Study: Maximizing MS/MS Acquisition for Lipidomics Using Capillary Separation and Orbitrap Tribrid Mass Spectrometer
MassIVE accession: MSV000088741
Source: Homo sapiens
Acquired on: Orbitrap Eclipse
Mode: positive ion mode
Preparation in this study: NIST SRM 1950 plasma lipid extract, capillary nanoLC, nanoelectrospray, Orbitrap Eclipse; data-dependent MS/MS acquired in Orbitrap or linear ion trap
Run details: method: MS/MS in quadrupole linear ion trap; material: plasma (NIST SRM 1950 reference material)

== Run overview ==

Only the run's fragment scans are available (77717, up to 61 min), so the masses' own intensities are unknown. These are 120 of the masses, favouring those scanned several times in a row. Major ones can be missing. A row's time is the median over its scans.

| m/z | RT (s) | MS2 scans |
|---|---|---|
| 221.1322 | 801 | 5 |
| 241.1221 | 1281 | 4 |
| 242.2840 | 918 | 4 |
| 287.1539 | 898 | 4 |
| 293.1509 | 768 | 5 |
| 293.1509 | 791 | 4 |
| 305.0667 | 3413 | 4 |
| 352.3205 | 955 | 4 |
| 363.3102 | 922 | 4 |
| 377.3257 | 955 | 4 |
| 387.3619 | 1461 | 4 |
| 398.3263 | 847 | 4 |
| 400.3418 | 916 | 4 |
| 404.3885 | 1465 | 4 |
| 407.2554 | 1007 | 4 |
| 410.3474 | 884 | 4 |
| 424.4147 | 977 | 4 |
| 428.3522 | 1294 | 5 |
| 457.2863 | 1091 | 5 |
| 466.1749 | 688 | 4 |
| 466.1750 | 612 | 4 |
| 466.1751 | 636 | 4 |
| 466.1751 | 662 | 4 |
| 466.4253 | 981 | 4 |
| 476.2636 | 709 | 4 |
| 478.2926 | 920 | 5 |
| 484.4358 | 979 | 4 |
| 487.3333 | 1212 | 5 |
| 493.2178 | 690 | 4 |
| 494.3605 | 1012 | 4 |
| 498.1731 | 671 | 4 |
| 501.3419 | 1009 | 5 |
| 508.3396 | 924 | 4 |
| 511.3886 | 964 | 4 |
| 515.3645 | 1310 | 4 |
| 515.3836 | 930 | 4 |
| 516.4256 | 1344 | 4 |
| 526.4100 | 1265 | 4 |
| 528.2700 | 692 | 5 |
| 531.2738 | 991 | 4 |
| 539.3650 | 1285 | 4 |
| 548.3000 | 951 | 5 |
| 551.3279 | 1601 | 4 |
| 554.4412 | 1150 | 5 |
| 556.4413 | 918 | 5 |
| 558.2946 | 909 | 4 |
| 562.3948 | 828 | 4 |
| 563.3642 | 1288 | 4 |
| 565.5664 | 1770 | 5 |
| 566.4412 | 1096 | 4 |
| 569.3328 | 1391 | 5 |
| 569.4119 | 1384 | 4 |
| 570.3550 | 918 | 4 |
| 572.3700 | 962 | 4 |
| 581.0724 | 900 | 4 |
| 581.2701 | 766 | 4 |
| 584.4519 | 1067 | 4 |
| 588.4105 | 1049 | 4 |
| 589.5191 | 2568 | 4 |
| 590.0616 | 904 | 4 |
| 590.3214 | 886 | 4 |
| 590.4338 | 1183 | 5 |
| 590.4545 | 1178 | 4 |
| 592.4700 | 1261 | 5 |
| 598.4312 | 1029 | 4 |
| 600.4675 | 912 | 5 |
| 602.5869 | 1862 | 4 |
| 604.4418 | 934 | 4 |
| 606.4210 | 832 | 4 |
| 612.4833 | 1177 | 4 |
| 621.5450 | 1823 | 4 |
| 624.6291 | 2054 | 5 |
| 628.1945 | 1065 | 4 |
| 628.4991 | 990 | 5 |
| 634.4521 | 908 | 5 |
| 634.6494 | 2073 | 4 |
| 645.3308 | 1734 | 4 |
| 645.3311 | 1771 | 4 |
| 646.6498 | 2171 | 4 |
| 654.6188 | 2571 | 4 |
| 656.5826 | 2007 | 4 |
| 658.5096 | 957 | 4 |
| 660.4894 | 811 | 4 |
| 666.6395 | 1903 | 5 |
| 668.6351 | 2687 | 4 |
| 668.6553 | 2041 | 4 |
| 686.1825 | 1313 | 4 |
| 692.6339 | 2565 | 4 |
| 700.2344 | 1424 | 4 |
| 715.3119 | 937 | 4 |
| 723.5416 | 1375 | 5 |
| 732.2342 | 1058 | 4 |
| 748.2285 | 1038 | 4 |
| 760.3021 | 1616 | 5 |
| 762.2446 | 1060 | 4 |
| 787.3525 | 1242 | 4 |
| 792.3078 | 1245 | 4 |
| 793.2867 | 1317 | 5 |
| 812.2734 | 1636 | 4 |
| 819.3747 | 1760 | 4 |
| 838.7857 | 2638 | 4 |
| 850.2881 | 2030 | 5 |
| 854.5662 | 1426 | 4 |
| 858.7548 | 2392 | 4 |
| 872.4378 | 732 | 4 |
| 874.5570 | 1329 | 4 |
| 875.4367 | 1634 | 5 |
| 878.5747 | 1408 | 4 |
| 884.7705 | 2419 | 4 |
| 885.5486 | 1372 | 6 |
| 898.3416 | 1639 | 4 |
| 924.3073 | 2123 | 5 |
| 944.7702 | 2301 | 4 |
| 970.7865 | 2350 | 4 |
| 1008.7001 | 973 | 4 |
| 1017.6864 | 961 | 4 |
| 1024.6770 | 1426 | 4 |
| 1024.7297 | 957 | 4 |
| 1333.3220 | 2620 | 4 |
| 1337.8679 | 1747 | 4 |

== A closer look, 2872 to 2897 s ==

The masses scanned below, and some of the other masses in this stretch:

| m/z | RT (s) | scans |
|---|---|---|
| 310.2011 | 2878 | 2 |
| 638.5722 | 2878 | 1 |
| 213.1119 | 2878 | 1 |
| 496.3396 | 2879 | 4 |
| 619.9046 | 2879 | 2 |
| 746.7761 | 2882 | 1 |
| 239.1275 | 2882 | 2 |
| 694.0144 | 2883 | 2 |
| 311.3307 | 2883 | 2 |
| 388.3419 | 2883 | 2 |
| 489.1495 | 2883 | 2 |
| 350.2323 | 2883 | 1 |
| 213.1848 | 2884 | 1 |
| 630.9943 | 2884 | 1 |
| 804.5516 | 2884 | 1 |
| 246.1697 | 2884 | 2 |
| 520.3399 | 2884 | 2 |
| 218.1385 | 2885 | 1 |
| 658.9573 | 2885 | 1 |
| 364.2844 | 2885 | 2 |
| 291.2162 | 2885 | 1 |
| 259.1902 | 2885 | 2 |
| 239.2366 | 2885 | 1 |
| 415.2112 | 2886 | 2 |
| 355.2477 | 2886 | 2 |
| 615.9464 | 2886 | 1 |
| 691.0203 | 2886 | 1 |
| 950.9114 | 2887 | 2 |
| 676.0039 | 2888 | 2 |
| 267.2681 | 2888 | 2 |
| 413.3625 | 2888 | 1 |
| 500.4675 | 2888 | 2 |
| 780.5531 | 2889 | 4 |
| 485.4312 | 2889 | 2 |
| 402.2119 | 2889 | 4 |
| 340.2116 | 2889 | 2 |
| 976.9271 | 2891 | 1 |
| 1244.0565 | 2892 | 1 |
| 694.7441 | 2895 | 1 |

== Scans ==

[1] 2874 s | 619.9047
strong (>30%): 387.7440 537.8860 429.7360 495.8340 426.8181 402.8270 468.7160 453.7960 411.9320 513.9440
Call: Reads as inorganic or metal-containing ion. (p = 0.65)

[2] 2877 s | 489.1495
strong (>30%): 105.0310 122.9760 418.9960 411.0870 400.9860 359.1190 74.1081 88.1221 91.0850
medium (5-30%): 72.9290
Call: Unassigned.

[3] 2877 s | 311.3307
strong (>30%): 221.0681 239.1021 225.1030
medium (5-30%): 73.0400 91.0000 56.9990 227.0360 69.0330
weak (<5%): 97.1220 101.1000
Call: Unknown.

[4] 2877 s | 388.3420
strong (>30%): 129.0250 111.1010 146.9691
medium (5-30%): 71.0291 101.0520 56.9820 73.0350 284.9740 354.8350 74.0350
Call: Ion formula probably C22H46NO4+. Some main peaks are unassigned, so the spectrum may be mixed.

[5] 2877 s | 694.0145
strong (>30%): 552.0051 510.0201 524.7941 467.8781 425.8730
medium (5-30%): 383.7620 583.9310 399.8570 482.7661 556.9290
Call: Reads as inorganic or metal-containing ion. (p = 0.65)

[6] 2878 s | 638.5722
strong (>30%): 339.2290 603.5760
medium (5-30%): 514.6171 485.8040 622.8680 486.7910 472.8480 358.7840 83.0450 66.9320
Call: Ion formula probably C39H76NO5+. Some main peaks are unassigned, so the spectrum may be mixed.

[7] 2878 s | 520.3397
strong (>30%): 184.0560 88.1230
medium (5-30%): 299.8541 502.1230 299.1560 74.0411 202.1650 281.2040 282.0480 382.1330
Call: Ion formula probably C26H51NO7P+. A better scan would help confirm this.

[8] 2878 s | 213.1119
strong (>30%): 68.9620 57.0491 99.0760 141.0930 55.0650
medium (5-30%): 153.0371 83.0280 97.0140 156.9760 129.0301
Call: Unknown.

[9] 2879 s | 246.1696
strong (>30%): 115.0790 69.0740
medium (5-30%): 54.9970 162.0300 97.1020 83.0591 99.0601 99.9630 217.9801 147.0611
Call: Ion formula probably C12H24NO4+. Some main peaks are unassigned, so the spectrum may be mixed.

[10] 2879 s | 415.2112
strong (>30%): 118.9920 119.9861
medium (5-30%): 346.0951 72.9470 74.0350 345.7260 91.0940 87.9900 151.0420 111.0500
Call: Ion formula probably C24H31O6+. A better scan would help confirm this. Some main peaks are unassigned, so the spectrum may be mixed.

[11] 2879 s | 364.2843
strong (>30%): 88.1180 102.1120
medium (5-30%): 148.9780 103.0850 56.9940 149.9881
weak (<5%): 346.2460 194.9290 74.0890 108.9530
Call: Ion formula probably C22H38NO3+. A better scan would help confirm this. Some main peaks are unassigned, so the spectrum may be mixed.

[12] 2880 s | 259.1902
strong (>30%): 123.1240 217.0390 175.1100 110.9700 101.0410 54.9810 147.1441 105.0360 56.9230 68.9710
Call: No confident match or formula.

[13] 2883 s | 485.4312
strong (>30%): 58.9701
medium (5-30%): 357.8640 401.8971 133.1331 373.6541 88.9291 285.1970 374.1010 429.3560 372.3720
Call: Ion formula probably C28H57N2O4+. This ion alone may not settle the call. Some main peaks are unassigned, so the spectrum may be mixed.

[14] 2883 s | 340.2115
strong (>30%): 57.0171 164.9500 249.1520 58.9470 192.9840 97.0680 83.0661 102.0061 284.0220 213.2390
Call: Ion formula probably C18H30NO5+. A better scan would help confirm this.

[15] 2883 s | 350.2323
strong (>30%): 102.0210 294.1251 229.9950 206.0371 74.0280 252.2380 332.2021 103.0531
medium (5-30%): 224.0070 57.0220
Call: Ion formula probably C20H32NO4+. A better scan would help confirm this. Some main peaks are unassigned, so the spectrum may be mixed.

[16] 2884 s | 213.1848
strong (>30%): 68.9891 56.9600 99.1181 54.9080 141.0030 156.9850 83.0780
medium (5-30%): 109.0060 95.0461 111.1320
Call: Ion formula probably C13H25O2+. Some main peaks are unassigned, so the spectrum may be mixed.

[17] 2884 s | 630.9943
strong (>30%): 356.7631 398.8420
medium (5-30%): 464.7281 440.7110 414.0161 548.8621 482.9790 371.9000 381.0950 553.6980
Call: Reads as inorganic or metal-containing ion. (p = 0.65)

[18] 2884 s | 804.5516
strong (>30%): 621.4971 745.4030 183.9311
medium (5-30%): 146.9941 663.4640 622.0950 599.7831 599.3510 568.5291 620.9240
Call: Ion formula probably C44H80NNaO8P+.

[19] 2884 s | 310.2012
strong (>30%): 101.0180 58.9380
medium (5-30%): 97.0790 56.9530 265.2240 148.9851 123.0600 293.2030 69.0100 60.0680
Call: Ion formula probably C17H28NO4+. Some main peaks are unassigned, so the spectrum may be mixed.

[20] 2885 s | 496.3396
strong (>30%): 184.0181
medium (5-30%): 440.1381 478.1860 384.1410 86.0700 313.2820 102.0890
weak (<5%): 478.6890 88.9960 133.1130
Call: Ion formula C24H51NO7P+; adduct and structure open. A better scan would help confirm this. Some main peaks are unassigned, so the spectrum may be mixed.

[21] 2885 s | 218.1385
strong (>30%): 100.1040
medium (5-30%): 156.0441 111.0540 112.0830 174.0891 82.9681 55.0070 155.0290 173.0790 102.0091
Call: Ion formula probably C10H20NO4+. Some main peaks are unassigned, so the spectrum may be mixed.

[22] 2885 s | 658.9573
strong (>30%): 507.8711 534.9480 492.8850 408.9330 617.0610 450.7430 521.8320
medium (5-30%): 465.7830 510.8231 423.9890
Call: Reads as inorganic or metal-containing ion. (p = 0.65)

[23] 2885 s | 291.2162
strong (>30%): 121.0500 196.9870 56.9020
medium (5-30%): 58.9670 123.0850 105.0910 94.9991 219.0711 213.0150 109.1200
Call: Not annotated.

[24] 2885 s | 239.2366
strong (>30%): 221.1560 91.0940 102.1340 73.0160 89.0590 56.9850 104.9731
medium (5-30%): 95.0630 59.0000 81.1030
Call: Unassigned.

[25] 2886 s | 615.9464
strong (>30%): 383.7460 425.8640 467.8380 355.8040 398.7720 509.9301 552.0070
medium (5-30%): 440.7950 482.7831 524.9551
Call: Reads as inorganic or metal-containing ion. (p = 0.65)

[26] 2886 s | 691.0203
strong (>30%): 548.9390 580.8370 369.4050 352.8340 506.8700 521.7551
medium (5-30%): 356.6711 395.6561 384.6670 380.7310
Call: Reads as inorganic or metal-containing ion. (p = 0.65)

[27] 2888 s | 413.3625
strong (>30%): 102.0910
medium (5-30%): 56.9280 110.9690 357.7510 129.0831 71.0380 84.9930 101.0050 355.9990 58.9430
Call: No annotation.

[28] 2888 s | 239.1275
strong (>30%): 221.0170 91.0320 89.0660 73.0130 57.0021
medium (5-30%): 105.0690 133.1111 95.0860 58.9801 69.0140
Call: Not annotated.

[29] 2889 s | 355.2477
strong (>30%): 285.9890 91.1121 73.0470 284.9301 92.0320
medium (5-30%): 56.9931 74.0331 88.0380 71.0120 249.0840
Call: Ion formula probably C20H35O5+. Some main peaks are unassigned, so the spectrum may be mixed.

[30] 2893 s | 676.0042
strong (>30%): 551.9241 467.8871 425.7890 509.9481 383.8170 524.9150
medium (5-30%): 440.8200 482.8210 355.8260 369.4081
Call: Reads as inorganic or metal-containing ion. (p = 0.65)

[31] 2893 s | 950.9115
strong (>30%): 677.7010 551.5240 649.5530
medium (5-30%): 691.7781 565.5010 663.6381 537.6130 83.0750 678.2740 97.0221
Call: Ion formula C60H120NO6+; adduct and structure open. (p = 0.92) Likely class: Glycerolipids.

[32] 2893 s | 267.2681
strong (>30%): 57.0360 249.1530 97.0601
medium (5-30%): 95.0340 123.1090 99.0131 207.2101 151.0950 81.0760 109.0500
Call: Ion formula probably C18H35O+. Some main peaks are unassigned, so the spectrum may be mixed.

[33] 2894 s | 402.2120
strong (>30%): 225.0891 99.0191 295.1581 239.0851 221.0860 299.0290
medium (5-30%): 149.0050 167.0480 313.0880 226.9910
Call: Reads as siloxane background ion. A better scan would help confirm this. (p = 0.93)

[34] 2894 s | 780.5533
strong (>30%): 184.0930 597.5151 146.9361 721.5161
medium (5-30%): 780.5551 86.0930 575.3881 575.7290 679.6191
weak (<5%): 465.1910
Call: Ion formula probably C44H79NO8P+.

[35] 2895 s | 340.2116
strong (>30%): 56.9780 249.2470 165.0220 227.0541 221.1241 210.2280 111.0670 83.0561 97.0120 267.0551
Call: Ion formula probably C18H30NO5+.

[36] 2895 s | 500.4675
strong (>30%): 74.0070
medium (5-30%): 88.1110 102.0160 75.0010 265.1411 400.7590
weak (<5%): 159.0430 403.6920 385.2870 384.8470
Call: Ion formula probably C30H62NO4+. Some main peaks are unassigned, so the spectrum may be mixed.

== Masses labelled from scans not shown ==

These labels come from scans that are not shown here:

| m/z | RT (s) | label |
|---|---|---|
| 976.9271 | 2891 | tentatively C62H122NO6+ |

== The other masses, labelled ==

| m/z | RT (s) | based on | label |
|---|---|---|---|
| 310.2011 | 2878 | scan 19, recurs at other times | tentatively C17H28NO4+ (the spectrum may be mixed) (perhaps background, or a peak's tail) |
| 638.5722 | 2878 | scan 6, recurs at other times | tentatively C39H76NO5+ (the spectrum may be mixed) (perhaps background, or a peak's tail) |
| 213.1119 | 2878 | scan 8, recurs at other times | no label (perhaps background, or a peak's tail) |
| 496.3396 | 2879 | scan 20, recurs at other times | probably C24H51NO7P+ (the spectrum may be mixed) (perhaps background, or a peak's tail) |
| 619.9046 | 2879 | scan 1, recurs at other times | probably an inorganic or metal-containing ion (perhaps background, or a peak's tail) |
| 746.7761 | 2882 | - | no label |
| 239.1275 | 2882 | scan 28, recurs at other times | no label (perhaps background, or a peak's tail) |
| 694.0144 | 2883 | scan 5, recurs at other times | probably an inorganic or metal-containing ion (perhaps background, or a peak's tail) |
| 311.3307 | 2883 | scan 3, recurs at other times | no label (perhaps background, or a peak's tail) |
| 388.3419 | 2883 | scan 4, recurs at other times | tentatively C22H46NO4+ (the spectrum may be mixed) (perhaps background, or a peak's tail) |
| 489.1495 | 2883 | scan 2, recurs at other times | no label (perhaps background, or a peak's tail) |
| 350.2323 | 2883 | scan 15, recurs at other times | tentatively C20H32NO4+ (the spectrum may be mixed) (perhaps background, or a peak's tail) |
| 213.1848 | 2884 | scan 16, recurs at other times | tentatively C13H25O2+ (the spectrum may be mixed) (perhaps background, or a peak's tail) |
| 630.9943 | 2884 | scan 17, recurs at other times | probably an inorganic or metal-containing ion (perhaps background, or a peak's tail) |
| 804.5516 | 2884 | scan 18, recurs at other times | tentatively C44H80NNaO8P+ (perhaps background, or a peak's tail) |
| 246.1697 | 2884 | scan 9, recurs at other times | tentatively C12H24NO4+ (the spectrum may be mixed) (perhaps background, or a peak's tail) |
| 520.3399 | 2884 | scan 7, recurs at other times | tentatively C26H51NO7P+ (perhaps background, or a peak's tail) |
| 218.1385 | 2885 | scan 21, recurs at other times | tentatively C10H20NO4+ (the spectrum may be mixed) (perhaps background, or a peak's tail) |
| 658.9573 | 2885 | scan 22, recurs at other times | probably an inorganic or metal-containing ion (perhaps background, or a peak's tail) |
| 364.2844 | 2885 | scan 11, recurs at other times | tentatively C22H38NO3+ (the spectrum may be mixed) (perhaps background, or a peak's tail) |
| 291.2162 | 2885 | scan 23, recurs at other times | no label (perhaps background, or a peak's tail) |
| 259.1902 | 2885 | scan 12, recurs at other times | no label (perhaps background, or a peak's tail) |
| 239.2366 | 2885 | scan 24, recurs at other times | no label (perhaps background, or a peak's tail) |
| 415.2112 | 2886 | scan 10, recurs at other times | tentatively C24H31O6+ (the spectrum may be mixed) (perhaps background, or a peak's tail) |
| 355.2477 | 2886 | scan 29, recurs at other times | tentatively C20H35O5+ (the spectrum may be mixed) (perhaps background, or a peak's tail) |
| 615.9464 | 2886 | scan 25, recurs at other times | probably an inorganic or metal-containing ion (perhaps background, or a peak's tail) |
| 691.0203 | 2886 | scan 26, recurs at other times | probably an inorganic or metal-containing ion (perhaps background, or a peak's tail) |
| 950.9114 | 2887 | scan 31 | C60H120NO6+ |
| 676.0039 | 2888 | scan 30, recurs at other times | probably an inorganic or metal-containing ion (perhaps background, or a peak's tail) |
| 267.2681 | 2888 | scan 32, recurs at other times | tentatively C18H35O+ (the spectrum may be mixed) (perhaps background, or a peak's tail) |
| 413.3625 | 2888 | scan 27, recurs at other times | no label (perhaps background, or a peak's tail) |
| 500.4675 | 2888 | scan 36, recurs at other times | tentatively C30H62NO4+ (the spectrum may be mixed) (perhaps background, or a peak's tail) |
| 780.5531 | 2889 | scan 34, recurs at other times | tentatively C44H79NO8P+ (perhaps background, or a peak's tail) |
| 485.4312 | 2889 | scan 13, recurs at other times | tentatively C28H57N2O4+ (the spectrum may be mixed) (perhaps background, or a peak's tail) |
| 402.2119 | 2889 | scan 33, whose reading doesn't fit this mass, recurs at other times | no label (perhaps background, or a peak's tail) |
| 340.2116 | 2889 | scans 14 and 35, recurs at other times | tentatively C18H30NO5+ (perhaps background, or a peak's tail) |
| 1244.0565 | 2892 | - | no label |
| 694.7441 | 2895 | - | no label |